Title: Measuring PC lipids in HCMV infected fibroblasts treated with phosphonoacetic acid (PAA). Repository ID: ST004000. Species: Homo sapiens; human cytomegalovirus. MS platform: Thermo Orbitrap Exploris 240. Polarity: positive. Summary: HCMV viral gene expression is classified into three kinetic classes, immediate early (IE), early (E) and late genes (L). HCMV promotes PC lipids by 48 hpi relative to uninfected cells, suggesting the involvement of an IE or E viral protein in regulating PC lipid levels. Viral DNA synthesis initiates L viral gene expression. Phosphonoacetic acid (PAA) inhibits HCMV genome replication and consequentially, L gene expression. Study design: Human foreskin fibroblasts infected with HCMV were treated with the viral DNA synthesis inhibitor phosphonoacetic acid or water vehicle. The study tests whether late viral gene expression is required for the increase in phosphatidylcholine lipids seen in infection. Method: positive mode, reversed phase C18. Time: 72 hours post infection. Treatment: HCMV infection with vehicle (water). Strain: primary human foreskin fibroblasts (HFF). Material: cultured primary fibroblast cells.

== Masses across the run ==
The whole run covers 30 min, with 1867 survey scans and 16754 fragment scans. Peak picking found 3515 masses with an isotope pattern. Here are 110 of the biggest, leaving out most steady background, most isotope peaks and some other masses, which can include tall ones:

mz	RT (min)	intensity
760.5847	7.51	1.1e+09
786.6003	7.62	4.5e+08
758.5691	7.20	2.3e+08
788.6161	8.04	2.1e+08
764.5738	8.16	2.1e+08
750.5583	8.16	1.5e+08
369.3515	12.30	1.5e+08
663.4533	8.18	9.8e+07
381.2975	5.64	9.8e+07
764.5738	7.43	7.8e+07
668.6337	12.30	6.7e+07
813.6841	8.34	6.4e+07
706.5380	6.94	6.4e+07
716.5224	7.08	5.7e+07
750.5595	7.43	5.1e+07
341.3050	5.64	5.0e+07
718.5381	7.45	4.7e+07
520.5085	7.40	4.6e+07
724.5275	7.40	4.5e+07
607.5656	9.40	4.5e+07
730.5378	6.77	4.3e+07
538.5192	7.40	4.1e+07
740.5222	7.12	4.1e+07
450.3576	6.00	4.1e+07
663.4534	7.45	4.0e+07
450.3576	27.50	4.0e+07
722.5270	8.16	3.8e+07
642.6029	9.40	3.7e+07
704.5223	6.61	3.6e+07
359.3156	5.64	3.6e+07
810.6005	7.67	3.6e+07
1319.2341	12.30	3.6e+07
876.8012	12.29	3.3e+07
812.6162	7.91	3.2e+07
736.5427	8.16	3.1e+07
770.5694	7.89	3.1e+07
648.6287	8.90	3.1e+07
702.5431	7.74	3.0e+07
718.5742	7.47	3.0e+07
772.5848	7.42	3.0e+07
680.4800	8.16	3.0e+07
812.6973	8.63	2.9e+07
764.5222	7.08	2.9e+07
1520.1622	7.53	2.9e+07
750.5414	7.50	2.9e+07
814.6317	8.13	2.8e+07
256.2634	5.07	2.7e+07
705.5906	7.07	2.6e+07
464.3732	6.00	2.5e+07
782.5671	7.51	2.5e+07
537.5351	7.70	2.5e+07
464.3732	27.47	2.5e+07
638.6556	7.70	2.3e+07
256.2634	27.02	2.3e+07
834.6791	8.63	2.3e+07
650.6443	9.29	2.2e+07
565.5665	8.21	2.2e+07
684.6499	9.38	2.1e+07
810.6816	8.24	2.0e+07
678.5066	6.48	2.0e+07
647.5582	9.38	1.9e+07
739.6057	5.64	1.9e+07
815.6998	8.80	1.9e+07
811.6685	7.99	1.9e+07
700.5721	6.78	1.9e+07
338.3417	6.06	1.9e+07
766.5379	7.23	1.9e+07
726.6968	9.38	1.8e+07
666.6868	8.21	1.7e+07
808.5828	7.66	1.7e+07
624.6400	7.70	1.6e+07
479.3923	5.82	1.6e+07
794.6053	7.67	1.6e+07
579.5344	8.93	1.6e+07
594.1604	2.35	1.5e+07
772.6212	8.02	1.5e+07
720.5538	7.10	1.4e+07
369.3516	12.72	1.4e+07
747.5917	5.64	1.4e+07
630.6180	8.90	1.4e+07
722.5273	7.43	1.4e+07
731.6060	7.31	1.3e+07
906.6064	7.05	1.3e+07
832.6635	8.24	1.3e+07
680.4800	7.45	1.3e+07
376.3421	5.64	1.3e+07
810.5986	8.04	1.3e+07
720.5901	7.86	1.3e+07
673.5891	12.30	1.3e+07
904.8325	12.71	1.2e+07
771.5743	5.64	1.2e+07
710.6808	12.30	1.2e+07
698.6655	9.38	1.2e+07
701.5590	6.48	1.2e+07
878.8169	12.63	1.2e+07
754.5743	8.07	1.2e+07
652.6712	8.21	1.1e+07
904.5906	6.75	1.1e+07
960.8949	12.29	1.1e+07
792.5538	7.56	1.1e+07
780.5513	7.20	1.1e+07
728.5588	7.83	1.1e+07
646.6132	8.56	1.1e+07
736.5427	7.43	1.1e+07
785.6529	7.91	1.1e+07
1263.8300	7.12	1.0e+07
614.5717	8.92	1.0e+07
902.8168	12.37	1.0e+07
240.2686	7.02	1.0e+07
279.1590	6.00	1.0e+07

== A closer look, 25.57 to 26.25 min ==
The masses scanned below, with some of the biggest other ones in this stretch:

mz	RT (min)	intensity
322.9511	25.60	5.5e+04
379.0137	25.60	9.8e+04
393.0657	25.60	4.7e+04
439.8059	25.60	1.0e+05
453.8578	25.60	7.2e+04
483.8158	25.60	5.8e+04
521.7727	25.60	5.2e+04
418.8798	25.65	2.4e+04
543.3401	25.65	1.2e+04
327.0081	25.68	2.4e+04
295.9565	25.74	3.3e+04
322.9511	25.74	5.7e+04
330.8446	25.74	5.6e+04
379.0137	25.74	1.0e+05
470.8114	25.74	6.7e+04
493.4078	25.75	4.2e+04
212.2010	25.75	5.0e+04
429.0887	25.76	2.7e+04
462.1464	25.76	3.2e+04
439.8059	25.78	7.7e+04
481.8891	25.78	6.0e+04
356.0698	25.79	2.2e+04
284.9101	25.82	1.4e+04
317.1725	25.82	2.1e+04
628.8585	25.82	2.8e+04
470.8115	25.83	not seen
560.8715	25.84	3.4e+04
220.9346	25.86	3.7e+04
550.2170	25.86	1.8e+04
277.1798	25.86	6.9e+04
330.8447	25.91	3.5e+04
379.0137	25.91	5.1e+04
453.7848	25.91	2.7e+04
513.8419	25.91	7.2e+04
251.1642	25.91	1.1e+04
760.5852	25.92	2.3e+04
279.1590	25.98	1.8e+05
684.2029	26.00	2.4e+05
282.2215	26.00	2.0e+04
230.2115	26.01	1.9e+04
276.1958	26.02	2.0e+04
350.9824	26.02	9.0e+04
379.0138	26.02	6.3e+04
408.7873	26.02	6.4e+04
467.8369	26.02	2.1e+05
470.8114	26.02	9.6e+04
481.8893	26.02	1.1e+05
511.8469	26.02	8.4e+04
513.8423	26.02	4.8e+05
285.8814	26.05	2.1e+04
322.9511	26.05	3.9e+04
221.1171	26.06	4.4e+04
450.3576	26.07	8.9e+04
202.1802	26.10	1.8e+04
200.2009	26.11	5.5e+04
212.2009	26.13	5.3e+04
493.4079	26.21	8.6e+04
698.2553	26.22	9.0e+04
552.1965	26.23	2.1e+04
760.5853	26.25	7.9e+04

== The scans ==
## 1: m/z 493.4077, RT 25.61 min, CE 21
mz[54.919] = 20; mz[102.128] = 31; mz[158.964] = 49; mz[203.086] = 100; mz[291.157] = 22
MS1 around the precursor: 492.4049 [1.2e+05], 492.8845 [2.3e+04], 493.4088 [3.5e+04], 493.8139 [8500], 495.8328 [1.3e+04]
Best ion formula, uncertain: C30H54NO4+. The selected precursor is its M+1 isotope peak.

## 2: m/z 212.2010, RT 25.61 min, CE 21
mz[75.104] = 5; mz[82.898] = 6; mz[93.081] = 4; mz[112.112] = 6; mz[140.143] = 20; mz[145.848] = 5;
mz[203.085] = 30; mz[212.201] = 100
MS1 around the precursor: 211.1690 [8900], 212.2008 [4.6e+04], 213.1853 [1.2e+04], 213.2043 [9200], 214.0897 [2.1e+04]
Best ion formula, uncertain: C13H26NO+. A better scan would help confirm this.

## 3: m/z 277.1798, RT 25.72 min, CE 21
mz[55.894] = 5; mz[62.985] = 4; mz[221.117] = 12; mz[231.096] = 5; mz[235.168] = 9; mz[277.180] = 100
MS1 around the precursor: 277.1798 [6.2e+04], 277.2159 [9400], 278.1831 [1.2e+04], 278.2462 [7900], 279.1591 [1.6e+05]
Composition C17H25O3+; not identified further.
Peaks: 277.180 C17H25O3+ precursor; 235.168 C15H23O2+; 221.117 C13H17O3+

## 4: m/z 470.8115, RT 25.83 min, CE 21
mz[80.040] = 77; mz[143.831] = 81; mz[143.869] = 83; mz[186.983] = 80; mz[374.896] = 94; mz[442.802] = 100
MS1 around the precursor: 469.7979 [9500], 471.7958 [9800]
Reads as inorganic or metal-containing ion.

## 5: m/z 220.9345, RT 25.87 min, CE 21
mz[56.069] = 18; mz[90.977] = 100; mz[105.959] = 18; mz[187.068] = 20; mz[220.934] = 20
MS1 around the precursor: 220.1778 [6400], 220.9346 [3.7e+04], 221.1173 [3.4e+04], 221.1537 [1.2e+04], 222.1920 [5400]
Reads as inorganic or metal-containing ion. The spectrum may be mixed.

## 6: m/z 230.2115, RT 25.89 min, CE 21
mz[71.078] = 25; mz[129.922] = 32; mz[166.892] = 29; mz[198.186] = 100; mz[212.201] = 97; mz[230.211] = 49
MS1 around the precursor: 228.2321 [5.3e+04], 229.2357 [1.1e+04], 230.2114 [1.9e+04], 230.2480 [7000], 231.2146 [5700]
Composition C13H28NO2+; not identified further.
Peaks: 230.211 C13H28NO2+ precursor; 212.201 C13H26NO+; 198.186 C12H24NO+

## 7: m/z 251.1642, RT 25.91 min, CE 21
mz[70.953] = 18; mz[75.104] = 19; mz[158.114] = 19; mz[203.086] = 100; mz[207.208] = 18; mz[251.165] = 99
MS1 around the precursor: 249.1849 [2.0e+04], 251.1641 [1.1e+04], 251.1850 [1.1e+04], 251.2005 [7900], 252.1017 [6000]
Best ion formula, uncertain: C15H23O3+. The spectrum may be mixed.

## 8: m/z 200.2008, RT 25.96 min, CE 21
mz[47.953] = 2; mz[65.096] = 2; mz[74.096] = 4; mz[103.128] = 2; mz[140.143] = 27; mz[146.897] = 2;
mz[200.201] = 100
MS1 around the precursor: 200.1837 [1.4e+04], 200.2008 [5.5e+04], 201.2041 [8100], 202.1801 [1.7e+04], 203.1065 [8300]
Composition C12H26NO+; not identified further.
Peaks: 200.201 C12H26NO+ precursor; 140.143 C9H18N+; 74.096 C4H12N+

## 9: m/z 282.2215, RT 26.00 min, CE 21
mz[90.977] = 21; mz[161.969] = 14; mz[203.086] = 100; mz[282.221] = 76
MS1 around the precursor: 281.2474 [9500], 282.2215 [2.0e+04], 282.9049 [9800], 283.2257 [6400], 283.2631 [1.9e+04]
Best ion formula, uncertain: C20H28N+. Some main peaks are unassigned, so the spectrum may be mixed.

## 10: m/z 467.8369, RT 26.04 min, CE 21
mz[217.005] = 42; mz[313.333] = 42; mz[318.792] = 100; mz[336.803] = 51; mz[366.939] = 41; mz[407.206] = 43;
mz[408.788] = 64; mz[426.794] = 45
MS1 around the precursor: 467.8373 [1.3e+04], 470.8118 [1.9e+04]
Reads as inorganic or metal-containing ion.

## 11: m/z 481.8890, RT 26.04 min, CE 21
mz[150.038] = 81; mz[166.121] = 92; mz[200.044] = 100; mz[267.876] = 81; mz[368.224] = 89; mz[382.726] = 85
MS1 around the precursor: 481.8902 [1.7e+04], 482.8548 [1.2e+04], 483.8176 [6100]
Reads as inorganic or metal-containing ion. A better scan would help confirm this.

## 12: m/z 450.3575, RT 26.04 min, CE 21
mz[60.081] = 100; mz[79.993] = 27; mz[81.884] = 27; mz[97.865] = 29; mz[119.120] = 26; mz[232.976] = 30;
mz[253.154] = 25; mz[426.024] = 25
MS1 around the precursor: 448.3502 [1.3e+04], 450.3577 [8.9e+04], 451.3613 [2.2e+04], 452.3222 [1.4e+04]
Best ion formula, uncertain: C27H48NO4+. Some main peaks are unassigned, so the spectrum may be mixed.

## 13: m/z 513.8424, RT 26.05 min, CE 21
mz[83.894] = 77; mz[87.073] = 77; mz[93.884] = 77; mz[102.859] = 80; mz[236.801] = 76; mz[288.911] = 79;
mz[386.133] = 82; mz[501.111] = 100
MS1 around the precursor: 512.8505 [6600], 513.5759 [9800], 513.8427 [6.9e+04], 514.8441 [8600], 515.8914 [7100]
Reads as inorganic or metal-containing ion.

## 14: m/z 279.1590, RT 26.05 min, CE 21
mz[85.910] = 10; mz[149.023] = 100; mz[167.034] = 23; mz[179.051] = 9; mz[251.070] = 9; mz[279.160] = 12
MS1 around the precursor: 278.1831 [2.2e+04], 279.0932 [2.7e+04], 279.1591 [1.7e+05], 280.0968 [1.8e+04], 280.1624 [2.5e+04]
Likely formula C16H22O4 ([M+H]+, ion C16H23O4+). Class: Benzene and substituted derivatives.
Peaks: 279.160 C16H23O4+ precursor; 167.034 C8H7O4+; 149.023 C8H5O3+

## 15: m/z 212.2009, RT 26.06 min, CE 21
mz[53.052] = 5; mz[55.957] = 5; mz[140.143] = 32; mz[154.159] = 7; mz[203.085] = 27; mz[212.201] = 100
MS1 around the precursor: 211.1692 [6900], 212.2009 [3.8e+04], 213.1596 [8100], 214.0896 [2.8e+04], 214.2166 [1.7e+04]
Best ion formula, uncertain: C13H26NO+.
Peaks: 212.201 C13H26NO+ precursor; 154.159 C10H20N+; 140.143 C9H18N+

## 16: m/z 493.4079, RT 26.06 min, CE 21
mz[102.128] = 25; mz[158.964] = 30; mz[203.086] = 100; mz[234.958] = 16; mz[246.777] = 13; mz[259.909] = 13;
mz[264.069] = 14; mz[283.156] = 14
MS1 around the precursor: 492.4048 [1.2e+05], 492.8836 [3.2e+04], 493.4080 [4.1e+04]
Best ion formula, uncertain: C30H54NO4+. The selected precursor is its M+1 isotope peak.

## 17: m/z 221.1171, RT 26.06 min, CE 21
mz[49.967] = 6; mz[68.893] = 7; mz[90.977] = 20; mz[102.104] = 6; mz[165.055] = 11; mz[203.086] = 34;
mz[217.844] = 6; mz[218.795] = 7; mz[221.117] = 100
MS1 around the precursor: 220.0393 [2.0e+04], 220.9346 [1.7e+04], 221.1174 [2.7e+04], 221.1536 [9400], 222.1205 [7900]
Best ion formula, uncertain: C13H17O3+. May be an in-source fragment.

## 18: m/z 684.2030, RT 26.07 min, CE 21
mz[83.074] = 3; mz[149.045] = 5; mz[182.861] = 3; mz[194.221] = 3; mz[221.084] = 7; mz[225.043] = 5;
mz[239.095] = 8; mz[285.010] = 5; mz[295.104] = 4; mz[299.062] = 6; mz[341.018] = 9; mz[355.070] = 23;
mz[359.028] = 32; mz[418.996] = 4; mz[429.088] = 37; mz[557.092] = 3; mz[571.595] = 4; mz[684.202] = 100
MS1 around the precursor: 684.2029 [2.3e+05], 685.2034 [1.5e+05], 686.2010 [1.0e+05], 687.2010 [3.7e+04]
Reads as siloxane background ion.

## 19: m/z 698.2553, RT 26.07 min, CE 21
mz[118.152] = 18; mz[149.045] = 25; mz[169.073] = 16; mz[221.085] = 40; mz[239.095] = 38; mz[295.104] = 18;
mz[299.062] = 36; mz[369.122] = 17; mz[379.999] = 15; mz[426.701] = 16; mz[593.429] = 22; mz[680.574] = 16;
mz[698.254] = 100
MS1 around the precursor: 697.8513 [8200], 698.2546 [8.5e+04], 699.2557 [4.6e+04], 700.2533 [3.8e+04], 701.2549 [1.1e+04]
Reads as siloxane background ion. A better scan would help confirm this.

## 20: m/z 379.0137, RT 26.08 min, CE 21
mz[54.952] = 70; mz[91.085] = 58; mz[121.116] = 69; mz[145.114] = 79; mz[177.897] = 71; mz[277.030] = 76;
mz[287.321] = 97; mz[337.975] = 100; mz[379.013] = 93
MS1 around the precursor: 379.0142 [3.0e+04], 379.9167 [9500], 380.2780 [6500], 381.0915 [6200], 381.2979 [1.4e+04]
Reads as inorganic or metal-containing ion. A better scan would help confirm this.

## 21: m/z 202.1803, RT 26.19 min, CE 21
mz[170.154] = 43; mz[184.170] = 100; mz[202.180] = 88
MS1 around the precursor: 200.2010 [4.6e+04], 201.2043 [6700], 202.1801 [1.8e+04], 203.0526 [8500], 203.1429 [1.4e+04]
Composition C11H24NO2+; not identified further.
Peaks: 202.180 C11H24NO2+ precursor; 184.170 C11H22NO+; 170.154 C10H20NO+

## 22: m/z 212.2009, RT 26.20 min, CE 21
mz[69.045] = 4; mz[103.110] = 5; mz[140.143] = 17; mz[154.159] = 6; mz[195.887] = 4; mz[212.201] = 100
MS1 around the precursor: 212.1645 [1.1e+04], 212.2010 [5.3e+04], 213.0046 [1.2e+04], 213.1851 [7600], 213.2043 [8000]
Composition C13H26NO+; not identified further.
Peaks: 212.201 C13H26NO+ precursor; 154.159 C10H20N+; 140.143 C9H18N+

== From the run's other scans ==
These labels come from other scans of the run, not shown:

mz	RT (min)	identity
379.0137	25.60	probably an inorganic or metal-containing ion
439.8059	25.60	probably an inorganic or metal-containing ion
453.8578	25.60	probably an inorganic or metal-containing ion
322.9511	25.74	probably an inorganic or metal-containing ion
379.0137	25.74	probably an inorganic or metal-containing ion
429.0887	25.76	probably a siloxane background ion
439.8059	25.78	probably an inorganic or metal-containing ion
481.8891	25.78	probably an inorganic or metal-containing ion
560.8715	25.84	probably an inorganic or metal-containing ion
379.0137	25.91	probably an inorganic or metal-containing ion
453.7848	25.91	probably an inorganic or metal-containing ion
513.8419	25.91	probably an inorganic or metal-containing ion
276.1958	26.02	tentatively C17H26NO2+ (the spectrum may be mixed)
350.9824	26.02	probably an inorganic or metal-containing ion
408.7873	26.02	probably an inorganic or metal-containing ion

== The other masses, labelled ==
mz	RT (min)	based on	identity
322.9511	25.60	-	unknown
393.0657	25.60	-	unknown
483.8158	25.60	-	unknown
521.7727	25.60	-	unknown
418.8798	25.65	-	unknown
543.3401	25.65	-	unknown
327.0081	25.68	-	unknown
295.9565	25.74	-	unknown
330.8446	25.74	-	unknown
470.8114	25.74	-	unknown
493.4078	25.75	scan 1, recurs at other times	perhaps an isotope peak of C30H54NO4+ (perhaps background, or a peak's tail)
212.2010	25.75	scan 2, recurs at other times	tentatively C13H26NO+ (perhaps background, or a peak's tail)
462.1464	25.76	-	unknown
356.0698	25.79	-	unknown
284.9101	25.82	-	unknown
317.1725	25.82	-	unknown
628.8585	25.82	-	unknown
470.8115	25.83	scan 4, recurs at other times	probably an inorganic or metal-containing ion (not in the survey scan, so doubtful) (perhaps background, or a peak's tail)
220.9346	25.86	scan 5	probably an inorganic or metal-containing ion
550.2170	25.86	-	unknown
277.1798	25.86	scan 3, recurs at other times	C17H25O3+ (perhaps background, or a peak's tail)
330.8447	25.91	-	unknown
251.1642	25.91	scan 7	tentatively C15H23O3+ (the spectrum may be mixed)
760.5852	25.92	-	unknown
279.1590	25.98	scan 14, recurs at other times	probably C16H22O4 [M+H]+ (perhaps background, or a peak's tail)
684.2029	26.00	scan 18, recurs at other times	probably a siloxane background ion (perhaps background, or a peak's tail)
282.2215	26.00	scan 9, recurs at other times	tentatively C20H28N+ (the spectrum may be mixed) (perhaps background, or a peak's tail)
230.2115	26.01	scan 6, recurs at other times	C13H28NO2+ (perhaps background, or a peak's tail)
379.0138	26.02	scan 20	probably an inorganic or metal-containing ion
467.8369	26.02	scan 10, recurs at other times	probably an inorganic or metal-containing ion (perhaps background, or a peak's tail)
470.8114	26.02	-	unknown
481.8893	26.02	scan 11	probably an inorganic or metal-containing ion
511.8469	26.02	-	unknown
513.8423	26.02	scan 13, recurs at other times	probably an inorganic or metal-containing ion (perhaps background, or a peak's tail)
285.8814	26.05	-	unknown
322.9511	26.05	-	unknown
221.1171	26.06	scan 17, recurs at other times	tentatively C13H17O3+ (perhaps background, or a peak's tail)
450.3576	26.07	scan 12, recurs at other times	tentatively C27H48NO4+ (the spectrum may be mixed) (perhaps background, or a peak's tail)
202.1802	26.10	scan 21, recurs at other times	C11H24NO2+ (perhaps background, or a peak's tail)
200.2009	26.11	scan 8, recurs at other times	C12H26NO+ (perhaps background, or a peak's tail)
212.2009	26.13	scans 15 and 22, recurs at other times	tentatively C13H26NO+ (perhaps background, or a peak's tail)
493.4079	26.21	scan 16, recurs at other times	perhaps an isotope peak of C30H54NO4+ (perhaps background, or a peak's tail)
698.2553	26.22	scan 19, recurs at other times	probably a siloxane background ion (perhaps background, or a peak's tail)
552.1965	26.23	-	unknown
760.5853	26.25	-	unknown